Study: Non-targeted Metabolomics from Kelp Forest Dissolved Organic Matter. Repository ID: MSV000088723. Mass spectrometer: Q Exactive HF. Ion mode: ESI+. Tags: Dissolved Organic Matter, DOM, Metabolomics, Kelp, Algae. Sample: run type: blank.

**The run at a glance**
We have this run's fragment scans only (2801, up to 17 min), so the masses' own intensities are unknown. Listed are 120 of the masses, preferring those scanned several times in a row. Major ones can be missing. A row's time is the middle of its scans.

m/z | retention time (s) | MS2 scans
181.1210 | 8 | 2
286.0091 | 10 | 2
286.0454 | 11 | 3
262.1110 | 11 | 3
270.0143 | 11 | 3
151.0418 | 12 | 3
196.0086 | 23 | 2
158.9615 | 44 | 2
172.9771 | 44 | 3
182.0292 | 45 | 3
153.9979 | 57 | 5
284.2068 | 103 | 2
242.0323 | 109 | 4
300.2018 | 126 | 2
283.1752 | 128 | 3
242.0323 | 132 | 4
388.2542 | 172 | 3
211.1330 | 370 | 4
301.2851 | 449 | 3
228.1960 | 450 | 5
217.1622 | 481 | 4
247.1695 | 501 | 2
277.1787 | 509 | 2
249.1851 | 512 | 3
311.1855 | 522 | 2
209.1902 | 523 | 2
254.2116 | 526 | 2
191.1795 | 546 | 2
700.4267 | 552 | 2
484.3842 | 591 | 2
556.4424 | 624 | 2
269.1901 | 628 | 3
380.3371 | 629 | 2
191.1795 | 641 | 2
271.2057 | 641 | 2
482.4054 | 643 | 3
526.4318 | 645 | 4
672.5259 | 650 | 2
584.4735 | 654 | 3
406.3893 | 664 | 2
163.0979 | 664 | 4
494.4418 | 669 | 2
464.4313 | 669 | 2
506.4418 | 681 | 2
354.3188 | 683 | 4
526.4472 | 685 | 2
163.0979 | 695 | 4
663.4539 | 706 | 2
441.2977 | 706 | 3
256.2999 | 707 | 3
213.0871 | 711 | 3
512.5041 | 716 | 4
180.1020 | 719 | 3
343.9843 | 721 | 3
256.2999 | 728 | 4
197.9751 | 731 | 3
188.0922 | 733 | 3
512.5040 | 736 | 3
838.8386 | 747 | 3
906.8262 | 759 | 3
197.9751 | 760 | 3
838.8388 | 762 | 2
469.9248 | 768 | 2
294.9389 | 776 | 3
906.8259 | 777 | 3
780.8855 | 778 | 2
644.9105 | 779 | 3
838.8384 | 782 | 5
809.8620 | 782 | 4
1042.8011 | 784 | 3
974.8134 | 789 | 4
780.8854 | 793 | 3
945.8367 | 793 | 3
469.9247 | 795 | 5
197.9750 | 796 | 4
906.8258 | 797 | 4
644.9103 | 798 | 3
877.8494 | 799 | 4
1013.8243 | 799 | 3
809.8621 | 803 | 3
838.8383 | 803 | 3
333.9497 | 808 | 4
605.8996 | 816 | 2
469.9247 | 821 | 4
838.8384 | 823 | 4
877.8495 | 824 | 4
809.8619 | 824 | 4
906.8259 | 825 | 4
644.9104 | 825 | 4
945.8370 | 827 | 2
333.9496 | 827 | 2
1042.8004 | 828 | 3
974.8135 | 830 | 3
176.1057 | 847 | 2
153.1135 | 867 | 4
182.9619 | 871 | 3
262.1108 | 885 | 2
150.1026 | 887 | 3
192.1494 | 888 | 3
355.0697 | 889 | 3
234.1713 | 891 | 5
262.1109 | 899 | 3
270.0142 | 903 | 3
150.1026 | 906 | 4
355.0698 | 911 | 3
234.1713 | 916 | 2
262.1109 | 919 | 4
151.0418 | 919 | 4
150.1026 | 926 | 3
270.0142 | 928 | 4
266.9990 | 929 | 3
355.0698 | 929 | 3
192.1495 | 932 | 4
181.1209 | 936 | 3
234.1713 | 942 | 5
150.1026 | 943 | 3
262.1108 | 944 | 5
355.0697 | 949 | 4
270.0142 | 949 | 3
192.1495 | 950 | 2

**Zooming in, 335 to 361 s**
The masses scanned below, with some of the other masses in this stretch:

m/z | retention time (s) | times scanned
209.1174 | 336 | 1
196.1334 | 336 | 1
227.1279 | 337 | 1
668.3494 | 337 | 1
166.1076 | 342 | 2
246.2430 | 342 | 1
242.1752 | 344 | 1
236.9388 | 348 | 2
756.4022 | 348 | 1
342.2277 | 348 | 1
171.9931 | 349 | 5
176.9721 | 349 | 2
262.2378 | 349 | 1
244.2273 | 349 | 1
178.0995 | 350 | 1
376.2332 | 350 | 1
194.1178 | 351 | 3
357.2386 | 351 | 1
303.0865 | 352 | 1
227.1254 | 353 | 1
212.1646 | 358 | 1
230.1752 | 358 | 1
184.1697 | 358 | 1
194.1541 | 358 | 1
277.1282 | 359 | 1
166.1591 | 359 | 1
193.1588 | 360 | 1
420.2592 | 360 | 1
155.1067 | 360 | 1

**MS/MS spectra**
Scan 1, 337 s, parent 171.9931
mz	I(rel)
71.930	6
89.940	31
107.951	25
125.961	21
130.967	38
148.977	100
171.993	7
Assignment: Reads as inorganic or metal-containing ion.

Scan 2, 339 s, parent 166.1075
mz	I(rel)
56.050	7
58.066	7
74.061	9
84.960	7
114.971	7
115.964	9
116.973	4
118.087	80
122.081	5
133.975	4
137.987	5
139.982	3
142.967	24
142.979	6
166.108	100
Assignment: Composition C6H16NO4+; not identified further.
Ranked candidates for C6H15NO4 [M+H]+:
2-hydroxy-N,N-bis(2-hydroxyethyl)ethanamine oxide, [O-][N+](CCO)(CCO)CCO 48%
something else 52%
Assigned peaks:
56.050: C3H6N+
58.066: C3H8N+ (loss of C3H8O4)
74.061: C3H8NO+ (loss of C3H8O3)
118.087: C5H12NO2+ (loss of CH4O2)
122.081: C4H12NO3+ (loss of C2H4O)
166.108: C6H16NO4+ precursor

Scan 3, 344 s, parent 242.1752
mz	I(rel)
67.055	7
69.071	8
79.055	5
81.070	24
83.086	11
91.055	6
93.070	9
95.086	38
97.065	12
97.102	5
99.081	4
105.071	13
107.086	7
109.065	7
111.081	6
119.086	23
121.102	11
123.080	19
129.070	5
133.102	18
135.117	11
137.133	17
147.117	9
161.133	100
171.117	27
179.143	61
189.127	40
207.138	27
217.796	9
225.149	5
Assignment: Composition C13H24NO3+; not identified further.
Assigned peaks:
67.055: C5H7+ (loss of C8H17NO3)
69.071: C5H9+ (loss of C8H15NO3)
79.055: C6H7+ (loss of C7H17NO3)
81.070: C6H9+ (loss of C7H15NO3)
83.086: C6H11+ (loss of C7H13NO3)
91.055: C7H7+
93.070: C7H9+ (loss of C6H15NO3)
95.086: C7H11+ (loss of C6H13NO3)
97.065: C6H9O+ (loss of C7H15NO2)
97.102: C7H13+ (loss of C6H11NO3)
99.081: C6H11O+ (loss of C7H13NO2)
105.071: C8H9+
107.086: C8H11+ (loss of C5H13NO3)
109.065: C7H9O+ (loss of C6H15NO2)
111.081: C7H11O+ (loss of C6H13NO2)
119.086: C9H11+
121.102: C9H13+ (loss of C4H11NO3)
123.080: C8H11O+ (loss of C5H13NO2)
129.070: C10H9+
133.102: C10H13+
135.117: C10H15+ (loss of C3H9NO3)
137.133: C10H17+ (loss of C3H7NO3)
147.117: C11H15+
161.133: C12H17+
171.117: C13H15+
179.143: C12H19O+ (loss of CH5NO2)
189.127: C13H17O+ (loss of 2 H2O + NH3)
207.138: C13H19O2+ (loss of H2O + NH3)
225.149: C13H21O3+ (loss of NH3)

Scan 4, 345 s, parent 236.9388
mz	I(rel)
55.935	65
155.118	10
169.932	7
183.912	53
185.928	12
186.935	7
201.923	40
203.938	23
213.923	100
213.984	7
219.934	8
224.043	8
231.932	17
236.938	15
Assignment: Reads as inorganic or metal-containing ion.

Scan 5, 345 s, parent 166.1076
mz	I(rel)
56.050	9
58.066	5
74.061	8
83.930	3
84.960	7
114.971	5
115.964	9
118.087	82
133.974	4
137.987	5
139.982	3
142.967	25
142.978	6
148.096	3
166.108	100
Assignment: Composition C6H16NO4+; not identified further.
Ranked candidates for C6H15NO4 [M+H]+:
2-hydroxy-N,N-bis(2-hydroxyethyl)ethanamine oxide, [O-][N+](CCO)(CCO)CCO 45%
something else 55%
Assigned peaks:
56.050: C3H6N+
58.066: C3H8N+ (loss of C3H8O4)
74.061: C3H8NO+ (loss of C3H8O3)
118.087: C5H12NO2+ (loss of CH4O2)
148.096: C6H14NO3+ (loss of H2O)
166.108: C6H16NO4+ precursor

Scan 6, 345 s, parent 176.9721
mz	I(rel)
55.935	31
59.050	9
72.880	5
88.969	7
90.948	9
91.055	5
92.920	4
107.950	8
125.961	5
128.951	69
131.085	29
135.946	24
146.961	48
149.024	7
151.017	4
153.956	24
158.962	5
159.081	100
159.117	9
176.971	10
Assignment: Reads as inorganic or metal-containing ion.

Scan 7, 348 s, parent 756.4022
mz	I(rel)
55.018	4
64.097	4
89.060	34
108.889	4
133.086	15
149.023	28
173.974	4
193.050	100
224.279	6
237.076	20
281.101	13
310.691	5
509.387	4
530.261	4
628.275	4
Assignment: Tentative composition C34H62NO17+.
Assigned peaks:
55.018: C3H3O+
89.060: C4H9O2+
133.086: C6H13O3+
149.023: C8H5O3+
193.050: C10H9O4+
237.076: C12H13O5+

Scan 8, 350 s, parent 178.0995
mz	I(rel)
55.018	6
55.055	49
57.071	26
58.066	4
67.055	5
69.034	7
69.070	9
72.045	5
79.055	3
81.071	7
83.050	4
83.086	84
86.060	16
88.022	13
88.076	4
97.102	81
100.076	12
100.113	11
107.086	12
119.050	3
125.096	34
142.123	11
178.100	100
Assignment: C8H17ClNO+; most likely C8H16ClNO as [M+H]+. No structure assigned.
Ranked candidates for C8H16ClNO [M+H]+:
8-chlorooctanamide, NC(=O)CCCCCCCCl 34%
3-chlorooctanamide, CCCCCC(Cl)CC(N)=O 6%
something else 60%
Assigned peaks:
55.018: C3H3O+
55.055: C4H7+ (loss of C4H10ClNO)
57.071: C4H9+ (loss of C4H8ClNO)
58.066: C3H8N+ (loss of C5H9ClO)
67.055: C5H7+
69.034: C4H5O+
69.070: C5H9+ (loss of C3H8ClNO)
72.045: C3H6NO+ (loss of C5H11Cl)
79.055: C6H7+
81.071: C6H9+
83.050: C5H7O+
83.086: C6H11+ (loss of C2H6ClNO)
86.060: C4H8NO+ (loss of C4H9Cl)
88.076: C4H10NO+ (loss of C4H7Cl)
97.102: C7H13+ (loss of CH4ClNO)
100.076: C5H10NO+ (loss of C3H7Cl)
100.113: C6H14N+ (loss of C2H3ClO)
142.123: C8H16NO+ (loss of HCl)
178.100: C8H17ClNO+ precursor

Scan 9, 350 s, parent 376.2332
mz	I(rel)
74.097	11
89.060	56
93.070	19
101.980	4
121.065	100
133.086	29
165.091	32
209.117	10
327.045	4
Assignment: Composition C18H34NO7+; not identified further. Class: Phenol ethers.
Assigned peaks:
89.060: C4H9O2+
93.070: C7H9+
121.065: C8H9O+
133.086: C6H13O3+
165.091: C10H13O2+

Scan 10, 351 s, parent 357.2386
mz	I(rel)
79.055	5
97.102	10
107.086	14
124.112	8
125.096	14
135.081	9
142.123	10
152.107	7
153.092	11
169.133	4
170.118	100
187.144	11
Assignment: C18H33N2O5+; most likely C18H32N2O5 as [M+H]+. No structure assigned.
Ranked candidates for C18H32N2O5 [M+H]+:
NC(=O)CCCCCCCC(=O)NC(=O)CCCCCCCC(=O)O (in silico) 19%
something else 81%
Assigned peaks:
79.055: C6H7+
97.102: C7H13+
107.086: C8H11+
124.112: C8H14N+
125.096: C8H13O+
135.081: C9H11O+
142.123: C8H16NO+
152.107: C9H14NO+
153.092: C9H13O2+
169.133: C9H17N2O+ (loss of C9H16O4)
170.118: C9H16NO2+ (loss of C9H17NO3)
187.144: C9H19N2O2+ (loss of C9H14O3)

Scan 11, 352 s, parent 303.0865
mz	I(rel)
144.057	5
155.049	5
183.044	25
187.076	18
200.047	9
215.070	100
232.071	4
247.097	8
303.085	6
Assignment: Likely COc1cc(C=O)cc(-c2cc(C=O)cc(OC)c2O)c1O (C16H14O6, [M+H]+). Class: Phenols.
Ranked candidates for C16H14O6 [M+H]+:
COc1cc(C=O)cc(-c2cc(C=O)cc(OC)c2O)c1O 71%
something else 29%
Assigned peaks:
155.049: C11H7O+ (loss of C5H8O5)
183.044: C12H7O2+ (loss of C4H8O4)
187.076: C12H11O2+ (loss of C4H4O4)
215.070: C13H11O3+ (loss of C3H4O3)
247.097: C14H15O4+ (loss of C2O2)
303.085: C16H15O6+ precursor

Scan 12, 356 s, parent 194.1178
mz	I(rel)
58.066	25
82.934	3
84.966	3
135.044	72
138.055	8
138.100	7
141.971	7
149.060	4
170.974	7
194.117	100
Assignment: Tentatively (4-carboxyphenyl)methyl-trimethylazanium, C[N+](C)(C)Cc1ccc(C(=O)O)cc1 (C11H16NO2, [M]+).
Ranked candidates for C11H16NO2 [M]+:
(4-carboxyphenyl)methyl-trimethylazanium, C[N+](C)(C)Cc1ccc(C(=O)O)cc1 55%
(3-carboxyphenyl)methyl-trimethylazanium, C[N+](C)(C)Cc1cccc(C(=O)O)c1 6%
something else 39%
Assigned peaks:
58.066: C3H8N+ (loss of C8H8O2)
135.044: C8H7O2+ (loss of C3H9N)
138.055: C7H8NO2+ (loss of C4H8)
149.060: C9H9O2+ (loss of C2H7N)
194.117: C11H16NO2+ precursor

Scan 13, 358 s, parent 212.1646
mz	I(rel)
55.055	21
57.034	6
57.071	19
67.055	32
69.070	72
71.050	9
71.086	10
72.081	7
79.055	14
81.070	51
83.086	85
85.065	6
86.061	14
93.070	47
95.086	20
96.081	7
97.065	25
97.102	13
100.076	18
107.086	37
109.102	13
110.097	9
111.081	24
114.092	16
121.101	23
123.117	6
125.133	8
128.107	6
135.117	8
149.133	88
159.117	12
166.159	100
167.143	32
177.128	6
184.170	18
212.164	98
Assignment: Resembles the [M+H-H2O]+ spectrum of Dodecanedioic acid (O=C(O)CCCCCCCCCCC(=O)O, m/z 213.1485); the precursor differs by +HN -O. Ion formula C12H22NO2+. Probably O replaced by NH (such as acid to amide); the site is not known. The scaffold is a hypothesis.
Assigned peaks:
55.055: C4H7+ (loss of C8H15NO2)
57.034: C3H5O+ (loss of C9H17NO)
57.071: C4H9+ (loss of C8H13NO2)
67.055: C5H7+ (loss of C7H15NO2)
69.070: C5H9+ (loss of C7H13NO2)
71.050: C4H7O+ (loss of C8H15NO)
71.086: C5H11+ (loss of C7H11NO2)
79.055: C6H7+ (loss of C6H15NO2)
81.070: C6H9+ (loss of C6H13NO2)
83.086: C6H11+ (loss of C6H11NO2)
85.065: C5H9O+ (loss of C7H13NO)
93.070: C7H9+ (loss of C5H13NO2)
95.086: C7H11+ (loss of C5H11NO2)
96.081: C6H10N+ (loss of C6H12O2)
97.065: C6H9O+ (loss of C6H13NO)
97.102: C7H13+ (loss of C5H9NO2)
107.086: C8H11+ (loss of C4H11NO2)
109.102: C8H13+ (loss of C4H9NO2)
110.097: C7H12N+ (loss of C5H10O2)
111.081: C7H11O+ (loss of C5H11NO)
114.092: C6H12NO+ (loss of C6H10O)
121.101: C9H13+ (loss of C3H9NO2)
123.117: C9H15+ (loss of C3H7NO2)
125.133: C9H17+ (loss of C3H5NO2)
135.117: C10H15+ (loss of C2H7NO2)
149.133: C11H17+ (loss of CH5NO2)
159.117: C12H15+ (loss of 2 H2O + NH3)
166.159: C11H20N+ (loss of CH2O2)
167.143: C11H19O+ (loss of CH3NO)
212.164: C12H22NO2+ precursor

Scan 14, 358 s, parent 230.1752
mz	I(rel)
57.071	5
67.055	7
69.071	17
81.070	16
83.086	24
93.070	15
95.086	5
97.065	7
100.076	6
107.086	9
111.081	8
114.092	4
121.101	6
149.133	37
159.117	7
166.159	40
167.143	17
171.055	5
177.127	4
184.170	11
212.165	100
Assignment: Level 3: related to the [M+H]+ ion of Dodecanedioic acid, O=C(O)CCCCCCCCCCC(=O)O, with +HN -O (-0.9840 Da). So [M+H]+ of C12H23NO3. Treat the relationship as a lead only.
Assigned peaks:
57.071: C4H9+ (loss of C8H15NO3)
67.055: C5H7+ (loss of C7H17NO3)
69.071: C5H9+ (loss of C7H15NO3)
81.070: C6H9+ (loss of C6H15NO3)
83.086: C6H11+ (loss of C6H13NO3)
93.070: C7H9+
95.086: C7H11+ (loss of C5H13NO3)
97.065: C6H9O+ (loss of C6H15NO2)
100.076: C5H10NO+ (loss of C7H14O2)
107.086: C8H11+
111.081: C7H11O+ (loss of C5H13NO2)
114.092: C6H12NO+ (loss of C6H12O2)
121.101: C9H13+
149.133: C11H17+
159.117: C12H15+
166.159: C11H20N+ (loss of CH2O2 + H2O)
167.143: C11H19O+ (loss of CH5NO2)
177.127: C12H17O+ (loss of 2 H2O + NH3)
184.170: C11H22NO+ (loss of CH2O2)
212.165: C12H22NO2+ (loss of H2O)

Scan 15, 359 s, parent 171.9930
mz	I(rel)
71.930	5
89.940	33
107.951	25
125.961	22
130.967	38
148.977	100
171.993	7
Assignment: Reads as inorganic or metal-containing ion.

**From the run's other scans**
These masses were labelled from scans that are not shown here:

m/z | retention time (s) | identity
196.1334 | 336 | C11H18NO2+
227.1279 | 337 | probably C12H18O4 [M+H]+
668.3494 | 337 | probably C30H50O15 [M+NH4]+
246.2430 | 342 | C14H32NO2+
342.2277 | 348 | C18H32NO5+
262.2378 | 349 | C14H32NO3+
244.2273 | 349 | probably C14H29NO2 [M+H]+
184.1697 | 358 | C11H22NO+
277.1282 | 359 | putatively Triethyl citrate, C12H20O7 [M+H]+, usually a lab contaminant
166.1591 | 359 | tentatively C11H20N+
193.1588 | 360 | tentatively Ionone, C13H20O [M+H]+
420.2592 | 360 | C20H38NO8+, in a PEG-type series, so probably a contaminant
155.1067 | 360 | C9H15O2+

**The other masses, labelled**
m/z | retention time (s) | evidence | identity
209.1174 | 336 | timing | probably [M+H-H2O]+ of the molecule that gives 227.1279 (C12H18O4)
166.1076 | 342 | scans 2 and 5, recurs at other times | C6H16NO4+ (perhaps background, or a peak's tail)
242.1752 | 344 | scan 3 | C13H24NO3+
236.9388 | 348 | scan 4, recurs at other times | probably an inorganic or metal-containing ion (perhaps background, or a peak's tail)
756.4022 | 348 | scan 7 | tentatively C34H62NO17+
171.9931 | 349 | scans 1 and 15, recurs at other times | probably an inorganic or metal-containing ion (perhaps background, or a peak's tail)
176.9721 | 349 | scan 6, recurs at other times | probably an inorganic or metal-containing ion (perhaps background, or a peak's tail)
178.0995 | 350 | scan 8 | probably C8H16ClNO [M+H]+
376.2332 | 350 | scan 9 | C18H34NO7+, in a PEG-type series, so probably a contaminant
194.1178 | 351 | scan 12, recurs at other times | tentatively (4-carboxyphenyl)methyl-trimethylazanium, C11H16NO2 [M]+, usually a lab contaminant (perhaps background, or a peak's tail)
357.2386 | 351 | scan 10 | probably C18H32N2O5 [M+H]+
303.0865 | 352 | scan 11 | likely COc1cc(C=O)cc(-c2cc(C=O)cc(OC)c2O)c1O, C16H14O6 [M+H]+
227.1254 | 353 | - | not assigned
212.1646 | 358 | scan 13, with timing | probably [M+H-H2O]+ of the molecule that gives 230.1752 (C12H23NO3)
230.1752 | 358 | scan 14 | probably C12H23NO3 [M+H]+
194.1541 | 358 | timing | probably [M+H-2H2O]+ of the molecule that gives 230.1752 (C12H23NO3)

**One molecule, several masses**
- At 337 s, 2 masses probably come from one molecule, C12H18O4: 227.1279 [M+H]+ and 209.1174 [M+H-H2O]+.
- At 358 s, 3 masses probably come from one molecule, C12H23NO3: 230.1752 [M+H]+, 212.1646 [M+H-H2O]+ and 194.1541 [M+H-2H2O]+.